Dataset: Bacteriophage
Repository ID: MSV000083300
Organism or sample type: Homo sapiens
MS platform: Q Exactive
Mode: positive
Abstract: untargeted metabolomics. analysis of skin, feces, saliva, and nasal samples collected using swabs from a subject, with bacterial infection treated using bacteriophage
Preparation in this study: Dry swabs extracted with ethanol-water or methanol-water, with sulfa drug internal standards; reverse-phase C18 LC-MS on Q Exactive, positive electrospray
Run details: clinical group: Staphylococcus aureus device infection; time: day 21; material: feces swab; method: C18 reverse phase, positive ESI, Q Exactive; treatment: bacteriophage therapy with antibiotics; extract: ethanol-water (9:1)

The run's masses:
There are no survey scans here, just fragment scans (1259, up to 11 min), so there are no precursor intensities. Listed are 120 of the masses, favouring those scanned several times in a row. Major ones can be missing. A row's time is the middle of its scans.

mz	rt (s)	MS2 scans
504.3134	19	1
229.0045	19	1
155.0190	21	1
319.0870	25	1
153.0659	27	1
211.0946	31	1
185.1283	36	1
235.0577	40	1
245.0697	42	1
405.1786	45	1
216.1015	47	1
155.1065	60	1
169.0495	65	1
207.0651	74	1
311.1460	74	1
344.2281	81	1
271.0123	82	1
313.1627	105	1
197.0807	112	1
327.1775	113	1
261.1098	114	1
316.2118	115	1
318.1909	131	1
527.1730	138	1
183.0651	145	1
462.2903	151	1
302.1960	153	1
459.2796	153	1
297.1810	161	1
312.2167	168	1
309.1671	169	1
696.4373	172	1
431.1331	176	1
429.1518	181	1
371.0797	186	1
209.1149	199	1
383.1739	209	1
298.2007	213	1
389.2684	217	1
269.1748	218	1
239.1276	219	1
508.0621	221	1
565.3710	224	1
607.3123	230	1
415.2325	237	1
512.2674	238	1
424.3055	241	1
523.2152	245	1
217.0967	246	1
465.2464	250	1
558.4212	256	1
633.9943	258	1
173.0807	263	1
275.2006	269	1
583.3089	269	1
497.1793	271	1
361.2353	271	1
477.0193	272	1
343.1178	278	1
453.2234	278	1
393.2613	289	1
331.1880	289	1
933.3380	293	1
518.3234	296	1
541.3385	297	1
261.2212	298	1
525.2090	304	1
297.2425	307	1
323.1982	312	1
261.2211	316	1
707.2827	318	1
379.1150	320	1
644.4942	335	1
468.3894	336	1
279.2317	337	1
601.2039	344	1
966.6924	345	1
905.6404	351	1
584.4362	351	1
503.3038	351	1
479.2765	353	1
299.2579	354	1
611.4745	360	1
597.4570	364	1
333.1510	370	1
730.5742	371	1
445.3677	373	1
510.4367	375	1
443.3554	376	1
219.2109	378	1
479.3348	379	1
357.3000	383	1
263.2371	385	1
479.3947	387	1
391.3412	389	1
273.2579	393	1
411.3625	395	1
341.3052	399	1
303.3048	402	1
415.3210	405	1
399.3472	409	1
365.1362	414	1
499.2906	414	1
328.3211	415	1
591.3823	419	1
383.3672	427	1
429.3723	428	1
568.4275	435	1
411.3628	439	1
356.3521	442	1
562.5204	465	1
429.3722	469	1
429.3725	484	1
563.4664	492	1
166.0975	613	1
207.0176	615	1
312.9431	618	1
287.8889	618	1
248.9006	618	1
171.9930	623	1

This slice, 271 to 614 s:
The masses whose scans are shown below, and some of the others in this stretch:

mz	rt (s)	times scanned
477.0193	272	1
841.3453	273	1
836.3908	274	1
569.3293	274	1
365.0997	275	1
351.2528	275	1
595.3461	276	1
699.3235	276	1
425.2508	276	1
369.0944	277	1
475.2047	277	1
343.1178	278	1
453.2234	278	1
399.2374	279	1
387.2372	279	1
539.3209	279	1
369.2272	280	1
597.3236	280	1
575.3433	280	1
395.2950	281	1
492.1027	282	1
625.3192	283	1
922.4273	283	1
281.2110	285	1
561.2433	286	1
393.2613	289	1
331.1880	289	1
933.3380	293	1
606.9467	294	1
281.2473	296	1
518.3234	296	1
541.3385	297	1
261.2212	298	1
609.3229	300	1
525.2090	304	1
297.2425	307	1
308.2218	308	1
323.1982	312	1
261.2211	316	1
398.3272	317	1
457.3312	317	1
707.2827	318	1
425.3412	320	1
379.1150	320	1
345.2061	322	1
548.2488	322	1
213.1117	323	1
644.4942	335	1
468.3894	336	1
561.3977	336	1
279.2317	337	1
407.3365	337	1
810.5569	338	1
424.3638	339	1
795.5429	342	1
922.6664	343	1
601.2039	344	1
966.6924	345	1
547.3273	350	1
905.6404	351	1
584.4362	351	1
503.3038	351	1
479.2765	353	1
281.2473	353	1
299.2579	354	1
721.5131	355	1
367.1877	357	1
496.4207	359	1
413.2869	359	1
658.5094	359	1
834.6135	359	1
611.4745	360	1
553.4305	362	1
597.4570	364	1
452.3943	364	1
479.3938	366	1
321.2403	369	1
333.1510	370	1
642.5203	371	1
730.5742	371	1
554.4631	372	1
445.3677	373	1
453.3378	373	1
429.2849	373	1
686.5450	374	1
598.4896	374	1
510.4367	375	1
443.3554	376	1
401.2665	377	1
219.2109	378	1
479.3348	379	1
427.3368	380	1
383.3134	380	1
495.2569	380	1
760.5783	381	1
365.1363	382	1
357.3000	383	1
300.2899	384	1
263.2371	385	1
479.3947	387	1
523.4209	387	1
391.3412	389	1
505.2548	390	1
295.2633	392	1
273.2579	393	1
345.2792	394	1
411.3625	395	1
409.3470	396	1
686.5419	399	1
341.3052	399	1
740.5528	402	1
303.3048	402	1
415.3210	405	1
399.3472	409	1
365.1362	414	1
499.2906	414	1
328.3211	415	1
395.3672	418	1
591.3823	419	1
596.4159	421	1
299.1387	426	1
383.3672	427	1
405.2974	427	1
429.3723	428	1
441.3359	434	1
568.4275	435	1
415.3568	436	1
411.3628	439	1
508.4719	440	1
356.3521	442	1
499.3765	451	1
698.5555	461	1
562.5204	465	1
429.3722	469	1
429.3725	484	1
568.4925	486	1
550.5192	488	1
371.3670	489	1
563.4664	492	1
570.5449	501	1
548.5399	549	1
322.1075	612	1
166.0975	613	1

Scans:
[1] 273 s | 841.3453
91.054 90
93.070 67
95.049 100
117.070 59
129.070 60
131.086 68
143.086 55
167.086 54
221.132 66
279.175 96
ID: By mass alone: 143.086 C11H11+, 131.086 C10H11+, 129.070 C10H9+, 117.070 C9H9+, 95.049 C6H7O+, 93.070 C7H9+, 91.054 C7H7+. Commonly read as 91.054 (benzyl or tropylium), though other structures fit. Formula: undetermined. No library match.

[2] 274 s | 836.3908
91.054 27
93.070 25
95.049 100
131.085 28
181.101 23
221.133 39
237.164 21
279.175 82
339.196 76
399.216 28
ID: By mass alone: 131.085 C10H11+, 95.049 C6H7O+, 93.070 C7H9+, 91.054 C7H7+. Commonly read as 91.054 (benzyl or tropylium), though other structures fit. Formula: undetermined. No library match.

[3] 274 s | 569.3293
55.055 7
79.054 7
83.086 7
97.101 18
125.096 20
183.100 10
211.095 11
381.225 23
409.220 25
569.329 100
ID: Tentative composition C28H50NaO10+.
Annotated peaks:
  55.055: C4H7+
  79.054: C6H7+
  83.086: C6H11+
  97.101: C7H13+
  125.096: C8H13O+
  183.100: C8H16NaO3+
  211.095: C9H16NaO4+
  381.225: C19H34NaO6+ loss of C9H16O4
  409.220: C20H34NaO7+ loss of C8H16O3
  569.329: C28H50NaO10+ (precursor)

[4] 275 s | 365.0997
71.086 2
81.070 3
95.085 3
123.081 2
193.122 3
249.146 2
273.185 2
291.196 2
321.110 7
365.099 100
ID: Ion C19H18NaO6+, likely [M+Na]+ of C19H18O6; structure open. (p = 0.82).
Annotated peaks:
  71.086: C5H11+
  81.070: C6H9+
  95.085: C7H11+
  123.081: C8H11O+
  321.110: C18H18NaO4+ loss of CO2
  365.099: C19H18NaO6+ (precursor)

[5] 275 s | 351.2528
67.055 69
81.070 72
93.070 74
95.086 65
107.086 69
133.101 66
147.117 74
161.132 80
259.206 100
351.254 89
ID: Tentatively the lipid MG 18:4 (C21H34O4, [M+H]+). (p = 0.69).
Annotated peaks:
  67.055: C5H7+
  81.070: C6H9+
  93.070: C7H9+
  95.086: C7H11+
  107.086: C8H11+
  133.101: C10H13+
  147.117: C11H15+
  161.132: C12H17+ loss of C9H18O4
  259.206: C18H27O+ loss of C3H8O3
  351.254: C21H35O4+ (precursor)

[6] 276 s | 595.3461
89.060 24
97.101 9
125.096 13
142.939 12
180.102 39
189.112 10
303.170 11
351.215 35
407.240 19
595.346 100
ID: By mass alone: 125.096 C8H13O+, 97.101 C7H13+, 89.060 C4H9O2+. Commonly read as 89.060 (polyethylene glycol unit), though other structures fit. Formula: undetermined. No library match.

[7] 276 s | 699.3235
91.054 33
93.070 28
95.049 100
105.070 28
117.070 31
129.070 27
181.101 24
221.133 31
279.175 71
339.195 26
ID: Tentative composition C34H51O15+. (p = 0.78).
Annotated peaks:
  91.054: C7H7+
  93.070: C7H9+
  95.049: C6H7O+
  105.070: C8H9+
  117.070: C9H9+
  129.070: C10H9+
  181.101: C14H13+
  221.133: C17H17+
  279.175: C20H23O+
  339.195: C22H27O3+

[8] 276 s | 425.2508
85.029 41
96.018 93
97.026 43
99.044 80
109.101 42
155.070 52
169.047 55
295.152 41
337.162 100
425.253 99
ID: Tentative composition C21H38NaO7+. (p = 0.53).
Annotated peaks:
  85.029: C4H5O2+
  97.026: C3H6NaO2+
  99.044: C5H7O2+
  109.101: C8H13+
  155.070: C8H11O3+
  169.047: C6H10NaO4+
  295.152: C14H24NaO5+ loss of C7H14O2
  337.162: C16H26NaO6+ loss of C5H12O
  425.253: C21H38NaO7+ (precursor)

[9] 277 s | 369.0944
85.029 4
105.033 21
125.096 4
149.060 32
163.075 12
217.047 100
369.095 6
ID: Candidate ion formulas, none certain: C13H22O10P+, score 0.65; C18H18NaO7+, score 0.28. Under C13H22O10P+: assigned ions: 217.047 C5H14O7P+, 163.075 C10H11O2+, 149.060 C9H9O2+, 125.096 C8H13O+, 105.033 C7H5O+, 85.029 C4H5O2+. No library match.

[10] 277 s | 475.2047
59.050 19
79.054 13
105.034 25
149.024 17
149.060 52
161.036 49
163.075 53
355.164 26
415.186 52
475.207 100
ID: By mass alone: 79.054 C6H7+, 59.050 C3H7O+. Candidate ion formulas, none certain: C22H32N2NaO8+, score 0.23. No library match.

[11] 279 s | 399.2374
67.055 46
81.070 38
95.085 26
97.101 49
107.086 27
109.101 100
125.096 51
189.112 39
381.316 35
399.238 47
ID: Ion formula C21H35O7+; adduct and structure open. A better scan would help confirm this. (p = 0.91).
Annotated peaks:
  67.055: C5H7+
  81.070: C6H9+
  95.085: C7H11+
  97.101: C7H13+
  107.086: C8H11+
  109.101: C8H13+
  125.096: C8H13O+
  189.112: C9H17O4+
  399.238: C21H35O7+ (precursor)

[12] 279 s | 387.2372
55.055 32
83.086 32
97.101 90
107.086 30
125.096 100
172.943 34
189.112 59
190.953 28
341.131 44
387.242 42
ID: Ion formula C20H35O7+; adduct and structure open. A better scan would help confirm this. (p = 0.98).
Annotated peaks:
  55.055: C4H7+
  83.086: C6H11+
  97.101: C7H13+
  107.086: C8H11+
  125.096: C8H13O+
  189.112: C9H17O4+ loss of C11H18O3
  387.242: C20H35O7+ (precursor)

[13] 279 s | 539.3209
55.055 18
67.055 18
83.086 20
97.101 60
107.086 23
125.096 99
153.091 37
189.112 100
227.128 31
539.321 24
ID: Tentative composition C29H47O9+. Another ion of the same compound would help confirm this. (p = 0.89).
Annotated peaks:
  55.055: C4H7+
  67.055: C5H7+
  83.086: C6H11+
  97.101: C7H13+
  107.086: C8H11+
  125.096: C8H13O+
  153.091: C9H13O2+
  189.112: C9H17O4+
  227.128: C12H19O4+
  539.321: C29H47O9+ (precursor)

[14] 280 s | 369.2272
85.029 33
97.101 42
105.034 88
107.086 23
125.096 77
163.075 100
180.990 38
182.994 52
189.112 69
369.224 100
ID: Candidate ion formulas, none certain: C20H33O6+, score 0.56. Under C20H33O6+: assigned ions: 189.112 C9H17O4+, 163.075 C10H11O2+, 125.096 C8H13O+, 107.086 C8H11+, 105.034 C7H5O+, 97.101 C7H13+, 85.029 C4H5O2+. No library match.

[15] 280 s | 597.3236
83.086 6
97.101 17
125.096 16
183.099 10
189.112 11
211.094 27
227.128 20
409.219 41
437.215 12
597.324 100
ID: Tentative composition C29H50NaO11+.
Annotated peaks:
  83.086: C6H11+
  97.101: C7H13+
  125.096: C8H13O+
  183.099: C8H16NaO3+
  189.112: C9H17O4+
  211.094: C9H16NaO4+
  227.128: C12H19O4+
  409.219: C20H34NaO7+ loss of C9H16O4
  437.215: C21H34NaO8+ loss of C8H16O3
  597.324: C29H50NaO11+ (precursor)

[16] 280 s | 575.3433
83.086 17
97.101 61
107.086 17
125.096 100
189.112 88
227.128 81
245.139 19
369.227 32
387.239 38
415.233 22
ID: Tentative composition C29H51O11+.
Annotated peaks:
  83.086: C6H11+
  97.101: C7H13+
  107.086: C8H11+
  125.096: C8H13O+
  189.112: C9H17O4+
  227.128: C12H19O4+
  245.139: C12H21O5+
  369.227: C20H33O6+
  387.239: C20H35O7+ loss of C9H16O4
  415.233: C21H35O8+ loss of C8H16O3

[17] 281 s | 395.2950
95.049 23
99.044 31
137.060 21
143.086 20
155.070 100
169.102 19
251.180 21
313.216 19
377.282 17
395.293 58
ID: Ion formula C27H39O2+; adduct and structure open. (p = 0.95). Likely class: Steroids and steroid derivatives. A better scan would help confirm this.
Annotated peaks:
  95.049: C6H7O+
  99.044: C5H7O2+
  137.060: C8H9O2+
  143.086: C11H11+
  169.102: C13H13+
  251.180: C19H23+ loss of C8H16O2
  313.216: C21H29O2+ loss of C6H10
  395.293: C27H39O2+ (precursor)

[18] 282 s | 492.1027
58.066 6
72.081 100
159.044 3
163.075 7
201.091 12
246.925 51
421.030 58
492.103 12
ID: By mass alone: 72.081 C4H10N+, 58.066 C3H8N+. Candidate ion formulas, none certain: C20H24NNaO10P+, score 0.29. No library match.

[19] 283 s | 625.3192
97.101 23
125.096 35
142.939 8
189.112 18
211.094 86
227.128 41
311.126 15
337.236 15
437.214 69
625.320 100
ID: Tentative composition C30H50NaO12+.
Annotated peaks:
  97.101: C7H13+
  125.096: C8H13O+
  189.112: C9H17O4+
  211.094: C9H16NaO4+
  227.128: C12H19O4+
  437.214: C21H34NaO8+ loss of C9H16O4
  625.320: C30H50NaO12+ (precursor)

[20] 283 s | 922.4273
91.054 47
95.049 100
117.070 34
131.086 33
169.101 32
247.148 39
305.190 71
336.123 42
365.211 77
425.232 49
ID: By mass alone: 169.101 C13H13+, 131.086 C10H11+, 117.070 C9H9+, 95.049 C6H7O+, 91.054 C7H7+. Commonly read as 91.054 (benzyl or tropylium), though other structures fit. Formula: undetermined. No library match.

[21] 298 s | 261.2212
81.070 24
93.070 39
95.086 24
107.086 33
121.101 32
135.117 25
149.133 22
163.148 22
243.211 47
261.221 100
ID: Tentatively the lipid FA 18:3 (C18H30O2, [M+H-H2O]+). (p = 0.54).
Annotated peaks:
  81.070: C6H9+ loss of C12H20O
  93.070: C7H9+ loss of C11H20O
  95.086: C7H11+ loss of C11H18O
  107.086: C8H11+ loss of C10H18O
  121.101: C9H13+ loss of C9H16O
  135.117: C10H15+ loss of C8H14O
  149.133: C11H17+ loss of C7H12O
  163.148: C12H19+ loss of C6H10O
  243.211: C18H27+ loss of H2O
  261.221: C18H29O+ (precursor)

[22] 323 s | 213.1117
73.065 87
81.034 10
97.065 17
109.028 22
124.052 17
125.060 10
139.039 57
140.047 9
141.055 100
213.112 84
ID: Ion C11H17O4+, likely [M+H]+ of C11H16O4; structure open. (p = 0.84).
Annotated peaks:
  73.065: C4H9O+ loss of C7H8O3
  81.034: C5H5O+ loss of C6H12O3
  97.065: C6H9O+ loss of C5H8O3
  109.028: C6H5O2+ loss of C5H12O2
  124.052: C7H8O2+•
  125.060: C7H9O2+ loss of C4H8O2
  139.039: C7H7O3+ loss of C4H10O
  141.055: C7H9O3+ loss of C4H8O
  213.112: C11H17O4+ (precursor)

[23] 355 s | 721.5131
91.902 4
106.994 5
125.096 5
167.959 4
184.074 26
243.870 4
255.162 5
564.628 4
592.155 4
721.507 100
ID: By mass alone: 125.096 C8H13O+. Formula: undetermined. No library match.

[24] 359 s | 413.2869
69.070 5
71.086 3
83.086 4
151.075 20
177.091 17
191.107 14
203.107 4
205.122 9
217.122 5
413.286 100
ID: By mass alone: 151.075 C9H11O2+, 83.086 C6H11+, 71.086 C5H11+, 69.070 C5H9+. Candidate ion formulas, none certain: C21H42NaO6+, score 0.09. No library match.

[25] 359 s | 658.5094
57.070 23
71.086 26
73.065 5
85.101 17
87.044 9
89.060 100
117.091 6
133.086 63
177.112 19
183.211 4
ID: Tentatively C13-Alcohol-10-ethoxylate, CCCCCCCCCCCCCOCCOCCOCCOCCOCCOCCOCCOCCOCCOCCO or a related isomer (C33H68O11, [M+NH4]+). (p = 0.53). Likely class: Organooxygen compounds.
Structure candidates for C33H68O11 [M+NH4]+, most likely first:
  C13-Alcohol-10-ethoxylate, CCCCCCCCCCCCCOCCOCCOCCOCCOCCOCCOCCOCCOCCOCCO: 38%
  CC(C)CCCCCCCCCCOCCOCCOCCOCCOCCOCCOCCOCCOCCOCCO: 4%
  not listed: 58%
Annotated peaks:
  57.070: C4H9+
  71.086: C5H11+
  73.065: C4H9O+
  85.101: C6H13+
  87.044: C4H7O2+
  89.060: C4H9O2+
  117.091: C6H13O2+
  133.086: C6H13O3+
  177.112: C8H17O4+
  183.211: C13H27+

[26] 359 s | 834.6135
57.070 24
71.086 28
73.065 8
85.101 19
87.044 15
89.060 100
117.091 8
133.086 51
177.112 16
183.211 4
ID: Ion C41H88NO15+, likely [M+NH4]+ of C41H84O15; structure open. (p = 0.83). Likely class: Organooxygen compounds.
Structure candidates for C41H84O15 [M+NH4]+, most likely first:
  CCCCCCCCCCCCCOCCOCCOCCOCCOCCOCCOCCOCCOCCOCCOCCOCCOCCOCCO: 28%
  CC(C)CCCCCCCCCCOCCOCCOCCOCCOCCOCCOCCOCCOCCOCCOCCOCCOCCOCCO: 6%
  not listed: 66%
Annotated peaks:
  57.070: C4H9+
  71.086: C5H11+
  73.065: C4H9O+
  85.101: C6H13+
  87.044: C4H7O2+
  89.060: C4H9O2+
  117.091: C6H13O2+
  133.086: C6H13O3+
  177.112: C8H17O4+

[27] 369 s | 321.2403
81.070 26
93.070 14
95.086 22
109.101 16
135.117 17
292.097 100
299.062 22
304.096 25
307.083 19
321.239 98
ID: Ion C18H34NaO3+, likely [M+Na]+ of C18H34O3; structure open. Another ion of the same compound would help confirm this. (p = 0.78).
Annotated peaks:
  81.070: C6H9+
  93.070: C7H9+
  95.086: C7H11+
  109.101: C8H13+
  135.117: C10H15+
  321.239: C18H34NaO3+ (precursor)

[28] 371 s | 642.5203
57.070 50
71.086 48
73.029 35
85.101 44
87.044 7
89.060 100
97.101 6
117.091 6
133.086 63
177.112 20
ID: By mass alone: 133.086 C6H13O3+, 117.091 C6H13O2+, 97.101 C7H13+, 89.060 C4H9O2+, 87.044 C4H7O2+, 85.101 C6H13+, 73.029 C3H5O2+, 71.086 C5H11+, 57.070 C4H9+. Commonly read as 133.086 (polyethylene glycol unit), 89.060 (polyethylene glycol unit), though other structures fit. Formula: undetermined. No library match.

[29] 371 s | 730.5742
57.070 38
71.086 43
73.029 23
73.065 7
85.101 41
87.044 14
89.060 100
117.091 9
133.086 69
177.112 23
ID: By mass alone: 133.086 C6H13O3+, 117.091 C6H13O2+, 89.060 C4H9O2+, 87.044 C4H7O2+, 85.101 C6H13+, 73.065 C4H9O+, 73.029 C3H5O2+, 71.086 C5H11+, 57.070 C4H9+. Commonly read as 133.086 (polyethylene glycol unit), 89.060 (polyethylene glycol unit), though other structures fit. Formula: undetermined. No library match.

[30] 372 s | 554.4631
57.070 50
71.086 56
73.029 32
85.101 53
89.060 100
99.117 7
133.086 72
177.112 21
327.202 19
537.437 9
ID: Tentatively CCCCCCCCCCCCCCCOCCOCCOCCOCCOCCOCCOCCO or a related isomer (C29H60O8, [M+NH4]+). (p = 0.64). Likely class: Organooxygen compounds.
Annotated peaks:
  57.070: C4H9+
  71.086: C5H11+
  73.029: C3H5O2+
  85.101: C6H13+
  99.117: C7H15+
  327.202: C14H31O8+
  537.437: C29H61O8+ loss of NH3

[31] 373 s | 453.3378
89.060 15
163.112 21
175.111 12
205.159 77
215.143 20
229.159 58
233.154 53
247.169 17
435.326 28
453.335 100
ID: Tentative composition C30H45O3+. A better scan would help confirm this. (p = 0.86).
Annotated peaks:
  163.112: C11H15O+
  175.111: C12H15O+
  205.159: C14H21O+
  215.143: C15H19O+
  229.159: C16H21O+
  233.154: C15H21O2+
  247.169: C16H23O2+
  435.326: C30H43O2+ loss of H2O
  453.335: C30H45O3+ (precursor)

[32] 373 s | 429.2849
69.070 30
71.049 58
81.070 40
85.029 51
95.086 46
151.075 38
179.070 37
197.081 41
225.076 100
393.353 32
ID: Ion C23H41O7+, likely [M+H]+ of C23H40O7; structure open. A better scan would help confirm this. (p = 0.72).
Annotated peaks:
  69.070: C5H9+
  71.049: C4H7O+
  81.070: C6H9+
  85.029: C4H5O2+
  95.086: C7H11+
  151.075: C9H11O2+
  179.070: C10H11O3+
  197.081: C10H13O4+
  225.076: C11H13O5+

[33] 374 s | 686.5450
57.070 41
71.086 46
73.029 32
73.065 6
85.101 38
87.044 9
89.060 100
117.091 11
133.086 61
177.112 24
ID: By mass alone: 133.086 C6H13O3+, 117.091 C6H13O2+, 89.060 C4H9O2+, 87.044 C4H7O2+, 85.101 C6H13+, 73.065 C4H9O+, 73.029 C3H5O2+, 71.086 C5H11+, 57.070 C4H9+. Commonly read as 133.086 (polyethylene glycol unit), 89.060 (polyethylene glycol unit), though other structures fit. Formula: undetermined. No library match.

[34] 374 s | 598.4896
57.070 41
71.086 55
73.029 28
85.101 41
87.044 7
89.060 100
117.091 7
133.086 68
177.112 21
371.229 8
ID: Tentatively CCCCCCCCCCCCCCCOCCOCCOCCOCCOCCOCCOCCOCCO or a related isomer (C31H64O9, [M+NH4]+). (p = 0.64). Likely class: Organooxygen compounds.
Annotated peaks:
  57.070: C4H9+
  71.086: C5H11+
  73.029: C3H5O2+
  85.101: C6H13+
  87.044: C4H7O2+
  117.091: C6H13O2+
  371.229: C16H35O9+

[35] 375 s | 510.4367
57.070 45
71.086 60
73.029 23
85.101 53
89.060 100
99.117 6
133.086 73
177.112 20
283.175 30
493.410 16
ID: Tentatively CCCCCCCCCCCCCCCOCCOCCOCCOCCOCCOCCO or a related isomer (C27H56O7, [M+NH4]+). (p = 0.52). Likely class: Organooxygen compounds.
Structure candidates for C27H56O7 [M+NH4]+, most likely first:
  CCCCCCCCCCCCCCCOCCOCCOCCOCCOCCOCCO: 36%
  CCCCCCCCCCCCOCCOCCOCCOCCOCCOCCOC(C)C: 5%
  not listed: 59%
Annotated peaks:
  57.070: C4H9+
  71.086: C5H11+
  73.029: C3H5O2+
  85.101: C6H13+
  99.117: C7H15+
  283.175: C12H27O7+
  493.410: C27H57O7+ loss of NH3

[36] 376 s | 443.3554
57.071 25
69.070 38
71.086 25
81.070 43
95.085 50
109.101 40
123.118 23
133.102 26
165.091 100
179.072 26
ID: Candidate ion formulas, none certain: C26H51O3S+, score 0.59. Top candidate: [M+H]+ of C26H50O3S. Under C26H51O3S+: peaks explained: 165.091 C10H13O2+, 133.102 C10H13+, 123.118 C9H15+, 109.101 C8H13+, 95.085 C7H11+, 81.070 C6H9+, 71.086 C5H11+, 69.070 C5H9+, 57.071 C4H9+. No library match.

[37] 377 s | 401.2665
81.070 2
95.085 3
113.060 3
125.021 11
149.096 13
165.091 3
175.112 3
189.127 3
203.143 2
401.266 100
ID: Tentative composition C23H38NaO4+. (p = 0.55).
Annotated peaks:
  81.070: C6H9+
  95.085: C7H11+
  113.060: C6H9O2+
  125.021: C4H6NaO3+
  149.096: C10H13O+
  165.091: C10H13O2+
  175.112: C12H15O+
  189.127: C13H17O+
  203.143: C14H19O+ loss of C9H19NaO3
  401.266: C23H38NaO4+ (precursor)

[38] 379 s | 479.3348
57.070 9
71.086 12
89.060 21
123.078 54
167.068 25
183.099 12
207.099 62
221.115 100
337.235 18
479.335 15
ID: Ion C26H48NaO6+, likely [M+Na]+ of C26H48O6; structure open. A better scan would help confirm this. (p = 0.77).
Annotated peaks:
  57.070: C4H9+
  71.086: C5H11+
  123.078: C6H12NaO+
  167.068: C7H12NaO3+
  183.099: C8H16NaO3+
  207.099: C10H16NaO3+
  221.115: C11H18NaO3+
  337.235: C18H34NaO4+ loss of C8H14O2
  479.335: C26H48NaO6+ (precursor)

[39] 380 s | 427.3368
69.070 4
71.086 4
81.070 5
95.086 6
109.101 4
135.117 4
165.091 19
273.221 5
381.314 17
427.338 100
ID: By mass alone: 165.091 C10H13O2+, 135.117 C10H15+, 109.101 C8H13+, 95.086 C7H11+, 81.070 C6H9+, 69.070 C5H9+. Formula: undetermined. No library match.

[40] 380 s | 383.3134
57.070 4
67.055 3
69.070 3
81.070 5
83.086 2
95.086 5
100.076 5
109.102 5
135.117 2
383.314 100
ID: Tentatively 2-[2-(2-pentadecoxyethoxy)ethoxy]ethanol, CCCCCCCCCCCCCCCOCCOCCOCCO or a related isomer (C21H44O4, [M+Na]+). (p = 0.59). Likely class: Organooxygen compounds. Another ion of the same compound would help confirm this.
Annotated peaks:
  57.070: C4H9+
  67.055: C5H7+
  69.070: C5H9+
  81.070: C6H9+
  83.086: C6H11+
  95.086: C7H11+
  109.102: C8H13+
  135.117: C10H15+
  383.314: C21H44NaO4+ (precursor)

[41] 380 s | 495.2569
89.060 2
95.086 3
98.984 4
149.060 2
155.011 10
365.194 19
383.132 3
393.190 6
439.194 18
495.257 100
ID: Ion C24H40NaO9+, likely [M+Na]+ of C24H40O9; structure open. Another ion of the same compound would help confirm this. (p = 0.77).
Annotated peaks:
  89.060: C4H9O2+
  95.086: C7H11+
  149.060: C9H9O2+
  365.194: C18H30NaO6+ loss of C6H10O3
  383.132: C16H24NaO9+ loss of C8H16
  393.190: C21H29O7+
  439.194: C20H32NaO9+ loss of C4H8
  495.257: C24H40NaO9+ (precursor)

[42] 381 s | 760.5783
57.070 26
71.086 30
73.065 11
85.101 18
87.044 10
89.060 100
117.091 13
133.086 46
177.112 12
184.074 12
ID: Tentatively CCCCCCCCCCCCCCOCCOCCOCCOCCOCCOCCOCCOCCOCCOCCOCCOCCO or a related isomer (C38H78O13, [M+NH4]+). (p = 0.52). Likely class: Organooxygen compounds.
Annotated peaks:
  57.070: C4H9+
  71.086: C5H11+
  73.065: C4H9O+
  85.101: C6H13+
  87.044: C4H7O2+
  89.060: C4H9O2+
  117.091: C6H13O2+
  133.086: C6H13O3+
  177.112: C8H17O4+

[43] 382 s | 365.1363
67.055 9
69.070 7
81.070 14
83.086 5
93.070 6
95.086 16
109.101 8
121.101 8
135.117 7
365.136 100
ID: Ion C20H22NaO5+, likely [M+Na]+ of C20H22O5; structure open. (p = 0.77).
Annotated peaks:
  67.055: C5H7+
  69.070: C5H9+
  81.070: C6H9+
  83.086: C6H11+
  93.070: C7H9+
  95.086: C7H11+
  109.101: C8H13+
  121.101: C9H13+
  135.117: C10H15+
  365.136: C20H22NaO5+ (precursor)

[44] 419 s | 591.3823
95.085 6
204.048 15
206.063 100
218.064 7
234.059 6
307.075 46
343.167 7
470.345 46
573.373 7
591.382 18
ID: By mass alone: 95.085 C7H11+. Formula: undetermined. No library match.

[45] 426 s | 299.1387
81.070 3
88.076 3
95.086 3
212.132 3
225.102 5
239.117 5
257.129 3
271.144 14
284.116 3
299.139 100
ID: Tentative composition C17H19N2O3+. This spectrum alone may not be enough to confirm it. (p = 0.66).
Annotated peaks:
  81.070: C6H9+
  88.076: C4H10NO+
  95.086: C7H11+
  225.102: C14H13N2O+ loss of C3H6O2
  257.129: C15H17N2O2+ loss of C2H2O
  271.144: C16H19N2O2+ loss of CO
  284.116: C16H16N2O3+•
  299.139: C17H19N2O3+ (precursor)

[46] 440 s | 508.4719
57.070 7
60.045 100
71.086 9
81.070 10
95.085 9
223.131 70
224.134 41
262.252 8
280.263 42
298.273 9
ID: By mass alone: 95.085 C7H11+, 81.070 C6H9+, 71.086 C5H11+, 60.045 C2H6NO+. Formula: undetermined. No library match.

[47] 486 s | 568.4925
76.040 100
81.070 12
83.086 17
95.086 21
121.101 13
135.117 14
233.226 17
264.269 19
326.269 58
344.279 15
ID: Ion C34H66NO5+, likely [M+H]+ of C34H65NO5; structure open. (p = 0.97). Likely class: Carboxylic acids and derivatives.
Structure candidates for C34H65NO5 [M+H]+, most likely first:
  CC(C)CCCCCCCCCCCC(=O)OC(CCCCCCCCCCCC(C)C)CC(=O)NCC(=O)O: 48%
  not listed: 52%
Annotated peaks:
  76.040: C2H6NO2+
  81.070: C6H9+
  83.086: C6H11+
  95.086: C7H11+
  121.101: C9H13+
  135.117: C10H15+
  233.226: C17H29+
  264.269: C18H34N+
  326.269: C19H36NO3+
  344.279: C19H38NO4+

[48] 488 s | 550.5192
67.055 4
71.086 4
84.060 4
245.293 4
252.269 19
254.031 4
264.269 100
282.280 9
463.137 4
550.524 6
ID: Lipid: Cer 18:1;O2/17:1 (C35H67NO3, [M+H]+).
Annotated peaks:
  67.055: C5H7+
  71.086: C5H11+
  252.269: C17H34N+
  264.269: C18H34N+
  282.280: C18H36NO+
  550.524: C35H68NO3+ (precursor)

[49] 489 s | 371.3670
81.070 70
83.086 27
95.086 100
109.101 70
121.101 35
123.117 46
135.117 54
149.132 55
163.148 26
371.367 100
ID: Ion formula C27H47+; adduct and structure open. (p = 1.00). Likely class: Steroids and steroid derivatives.
Annotated peaks:
  81.070: C6H9+
  83.086: C6H11+
  95.086: C7H11+
  109.101: C8H13+
  121.101: C9H13+
  123.117: C9H15+
  135.117: C10H15+
  149.132: C11H17+
  163.148: C12H19+
  371.367: C27H47+ (precursor)

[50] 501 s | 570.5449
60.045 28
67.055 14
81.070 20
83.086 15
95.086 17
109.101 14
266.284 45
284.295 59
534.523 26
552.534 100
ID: Ion C35H72NO4+, likely [M+H]+ of C35H71NO4; structure open. (p = 0.98). Likely class: Sphingolipids.
Annotated peaks:
  60.045: C2H6NO+
  67.055: C5H7+
  81.070: C6H9+
  83.086: C6H11+
  95.086: C7H11+
  109.101: C8H13+
  266.284: C18H36N+
  284.295: C18H38NO+
  552.534: C35H70NO3+ loss of H2O

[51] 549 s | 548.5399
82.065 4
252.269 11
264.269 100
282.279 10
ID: Fragments are those of a ceramide. Mass fits Cer 18:1;O2/18:0, C36H71NO3, as [M+H-H2O]+. Double-bond positions are not determined.
Annotated peaks:
  82.065: C5H8N+
  252.269: C17H34N+
  264.269: C18H34N+
  282.279: C18H36NO+

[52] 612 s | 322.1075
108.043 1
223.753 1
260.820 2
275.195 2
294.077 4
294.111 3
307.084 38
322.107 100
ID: Ion formula C19H16NO4+; adduct and structure open. (p = 0.97).
Annotated peaks:
  294.077: C17H12NO4+ loss of C2H4
  307.084: C18H13NO4+•
  322.107: C19H16NO4+ (precursor)

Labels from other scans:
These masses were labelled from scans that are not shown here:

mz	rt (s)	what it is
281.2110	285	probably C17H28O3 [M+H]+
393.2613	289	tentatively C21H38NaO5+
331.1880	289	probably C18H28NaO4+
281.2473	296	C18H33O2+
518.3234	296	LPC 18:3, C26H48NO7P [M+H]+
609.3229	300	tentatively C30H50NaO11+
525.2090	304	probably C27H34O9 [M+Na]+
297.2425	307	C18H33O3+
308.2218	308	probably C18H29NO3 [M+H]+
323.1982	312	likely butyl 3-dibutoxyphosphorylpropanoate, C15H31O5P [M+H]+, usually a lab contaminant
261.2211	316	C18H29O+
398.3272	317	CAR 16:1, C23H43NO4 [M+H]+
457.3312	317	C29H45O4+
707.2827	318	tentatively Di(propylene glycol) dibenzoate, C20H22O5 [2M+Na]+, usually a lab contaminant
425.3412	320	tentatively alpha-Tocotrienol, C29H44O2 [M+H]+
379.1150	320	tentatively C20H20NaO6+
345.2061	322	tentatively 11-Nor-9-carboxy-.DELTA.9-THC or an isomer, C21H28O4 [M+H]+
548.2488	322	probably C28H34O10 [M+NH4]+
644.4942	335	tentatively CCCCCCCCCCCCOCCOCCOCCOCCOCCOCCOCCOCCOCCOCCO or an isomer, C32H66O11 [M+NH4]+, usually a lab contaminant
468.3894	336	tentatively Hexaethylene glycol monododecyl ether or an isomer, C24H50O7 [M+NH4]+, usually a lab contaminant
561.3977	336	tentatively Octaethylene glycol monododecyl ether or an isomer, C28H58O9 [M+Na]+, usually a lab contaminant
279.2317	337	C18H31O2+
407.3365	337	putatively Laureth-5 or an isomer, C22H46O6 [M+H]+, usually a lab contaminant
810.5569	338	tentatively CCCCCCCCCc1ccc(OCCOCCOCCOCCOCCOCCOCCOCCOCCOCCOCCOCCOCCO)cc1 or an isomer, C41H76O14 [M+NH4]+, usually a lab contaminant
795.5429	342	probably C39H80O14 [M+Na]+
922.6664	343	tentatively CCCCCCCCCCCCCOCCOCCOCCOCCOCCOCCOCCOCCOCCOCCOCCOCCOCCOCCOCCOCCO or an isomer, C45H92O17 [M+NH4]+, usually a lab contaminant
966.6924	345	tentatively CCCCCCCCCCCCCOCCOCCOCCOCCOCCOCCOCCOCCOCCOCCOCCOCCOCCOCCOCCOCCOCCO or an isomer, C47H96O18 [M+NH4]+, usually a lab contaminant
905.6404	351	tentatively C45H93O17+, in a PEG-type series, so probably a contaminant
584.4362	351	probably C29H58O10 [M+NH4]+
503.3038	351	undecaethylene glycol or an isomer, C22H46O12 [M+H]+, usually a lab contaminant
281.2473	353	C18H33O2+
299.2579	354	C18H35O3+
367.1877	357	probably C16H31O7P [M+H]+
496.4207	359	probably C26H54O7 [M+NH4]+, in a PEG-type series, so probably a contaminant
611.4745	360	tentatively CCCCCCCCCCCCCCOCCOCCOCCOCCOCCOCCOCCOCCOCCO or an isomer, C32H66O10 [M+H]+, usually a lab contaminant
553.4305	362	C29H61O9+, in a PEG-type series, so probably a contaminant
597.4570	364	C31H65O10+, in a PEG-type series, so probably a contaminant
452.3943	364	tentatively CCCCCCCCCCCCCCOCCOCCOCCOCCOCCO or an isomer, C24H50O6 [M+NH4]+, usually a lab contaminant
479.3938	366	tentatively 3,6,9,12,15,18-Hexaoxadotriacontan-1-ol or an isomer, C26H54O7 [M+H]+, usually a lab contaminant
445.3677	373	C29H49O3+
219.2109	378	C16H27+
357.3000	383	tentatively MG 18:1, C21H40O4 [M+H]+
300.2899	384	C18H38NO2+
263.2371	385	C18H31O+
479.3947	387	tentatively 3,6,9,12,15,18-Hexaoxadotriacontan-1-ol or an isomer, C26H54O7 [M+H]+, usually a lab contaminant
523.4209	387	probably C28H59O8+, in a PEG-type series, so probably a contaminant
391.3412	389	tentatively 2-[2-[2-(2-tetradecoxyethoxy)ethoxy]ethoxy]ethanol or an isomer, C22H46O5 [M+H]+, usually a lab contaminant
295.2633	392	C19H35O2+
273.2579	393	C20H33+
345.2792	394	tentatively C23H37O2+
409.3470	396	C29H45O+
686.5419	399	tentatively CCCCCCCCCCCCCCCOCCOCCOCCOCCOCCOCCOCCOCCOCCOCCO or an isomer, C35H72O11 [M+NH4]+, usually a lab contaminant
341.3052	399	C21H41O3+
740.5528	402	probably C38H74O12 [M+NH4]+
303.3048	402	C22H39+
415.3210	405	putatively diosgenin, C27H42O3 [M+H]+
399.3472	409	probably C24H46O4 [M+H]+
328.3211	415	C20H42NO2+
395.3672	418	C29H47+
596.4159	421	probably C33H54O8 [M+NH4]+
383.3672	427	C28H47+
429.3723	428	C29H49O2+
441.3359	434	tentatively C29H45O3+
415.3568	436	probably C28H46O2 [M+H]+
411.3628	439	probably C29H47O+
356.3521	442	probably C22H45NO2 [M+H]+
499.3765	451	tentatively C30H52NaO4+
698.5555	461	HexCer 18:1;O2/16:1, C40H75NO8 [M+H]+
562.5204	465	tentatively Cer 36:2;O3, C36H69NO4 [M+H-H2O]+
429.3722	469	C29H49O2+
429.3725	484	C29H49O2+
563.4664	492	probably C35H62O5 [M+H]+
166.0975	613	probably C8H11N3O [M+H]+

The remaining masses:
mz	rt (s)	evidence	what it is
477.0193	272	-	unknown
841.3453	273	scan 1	unknown
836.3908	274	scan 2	unknown
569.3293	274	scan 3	tentatively C28H50NaO10+
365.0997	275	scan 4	probably C19H18O6 [M+Na]+
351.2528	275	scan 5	tentatively MG 18:4, C21H34O4 [M+H]+
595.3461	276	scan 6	unknown
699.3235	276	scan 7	tentatively C34H51O15+
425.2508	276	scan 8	tentatively C21H38NaO7+
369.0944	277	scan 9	unknown
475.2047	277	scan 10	unknown
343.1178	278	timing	probably [M+H]+ of the molecule that gives 365.0997 (C19H18O6)
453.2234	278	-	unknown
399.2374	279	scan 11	probably C21H35O7+
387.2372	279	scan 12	probably C20H35O7+
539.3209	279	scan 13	tentatively C29H47O9+
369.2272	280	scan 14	unknown
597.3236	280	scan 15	tentatively C29H50NaO11+
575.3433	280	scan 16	tentatively C29H51O11+
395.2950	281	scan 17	probably C27H39O2+
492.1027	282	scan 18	unknown
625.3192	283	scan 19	tentatively C30H50NaO12+
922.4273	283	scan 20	unknown
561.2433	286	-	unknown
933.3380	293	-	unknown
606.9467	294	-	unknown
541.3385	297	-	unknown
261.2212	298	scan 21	tentatively FA 18:3, C18H30O2 [M+H-H2O]+
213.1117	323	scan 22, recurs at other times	probably C11H16O4 [M+H]+ (perhaps background, or a peak's tail)
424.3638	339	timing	probably [M+NH4]+ of the molecule that gives 407.3365 (putatively Laureth-5 or an isomer), usually a lab contaminant
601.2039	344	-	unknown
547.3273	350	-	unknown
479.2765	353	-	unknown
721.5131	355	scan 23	unknown
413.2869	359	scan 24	unknown
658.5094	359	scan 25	tentatively C13-Alcohol-10-ethoxylate or an isomer, C33H68O11 [M+NH4]+, usually a lab contaminant
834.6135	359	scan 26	probably C41H84O15 [M+NH4]+, in a PEG-type series, so probably a contaminant
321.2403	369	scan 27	probably C18H34O3 [M+Na]+
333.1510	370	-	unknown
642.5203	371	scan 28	unknown
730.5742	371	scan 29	unknown
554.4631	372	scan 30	tentatively CCCCCCCCCCCCCCCOCCOCCOCCOCCOCCOCCOCCO or an isomer, C29H60O8 [M+NH4]+, usually a lab contaminant
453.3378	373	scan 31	tentatively C30H45O3+
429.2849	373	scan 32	probably C23H40O7 [M+H]+
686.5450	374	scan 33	unknown
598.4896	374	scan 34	tentatively CCCCCCCCCCCCCCCOCCOCCOCCOCCOCCOCCOCCOCCO or an isomer, C31H64O9 [M+NH4]+, usually a lab contaminant
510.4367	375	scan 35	tentatively CCCCCCCCCCCCCCCOCCOCCOCCOCCOCCOCCO or an isomer, C27H56O7 [M+NH4]+, usually a lab contaminant
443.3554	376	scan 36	unknown
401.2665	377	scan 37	tentatively C23H38NaO4+
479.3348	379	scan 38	probably C26H48O6 [M+Na]+
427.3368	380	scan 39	unknown
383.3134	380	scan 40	tentatively 2-[2-(2-pentadecoxyethoxy)ethoxy]ethanol or an isomer, C21H44O4 [M+Na]+, usually a lab contaminant
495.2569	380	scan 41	probably C24H40O9 [M+Na]+
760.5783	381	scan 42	tentatively CCCCCCCCCCCCCCOCCOCCOCCOCCOCCOCCOCCOCCOCCOCCOCCOCCO or an isomer, C38H78O13 [M+NH4]+, usually a lab contaminant
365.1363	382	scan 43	probably C20H22O5 [M+Na]+
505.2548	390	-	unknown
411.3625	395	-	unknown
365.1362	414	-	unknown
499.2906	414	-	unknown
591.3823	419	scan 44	unknown
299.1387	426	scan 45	tentatively C17H19N2O3+
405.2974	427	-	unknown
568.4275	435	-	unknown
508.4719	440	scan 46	unknown
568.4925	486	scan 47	probably C34H65NO5 [M+H]+
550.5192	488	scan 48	Cer 18:1;O2/17:1, C35H67NO3 [M+H]+
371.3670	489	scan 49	C27H47+
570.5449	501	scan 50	probably C35H71NO4 [M+H]+
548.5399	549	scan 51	Cer 18:1;O2/18:0, C36H71NO3 [M+H-H2O]+
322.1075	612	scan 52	C19H16NO4+

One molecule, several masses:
- At 275 s, 2 masses probably come from one molecule, C19H18O6: 365.0997 [M+Na]+ and 343.1178 [M+H]+.
- At 337 s, 2 masses probably come from one molecule, putatively Laureth-5 or an isomer (C22H46O6), usually a lab contaminant: 407.3365 [M+H]+ and 424.3638 [M+NH4]+.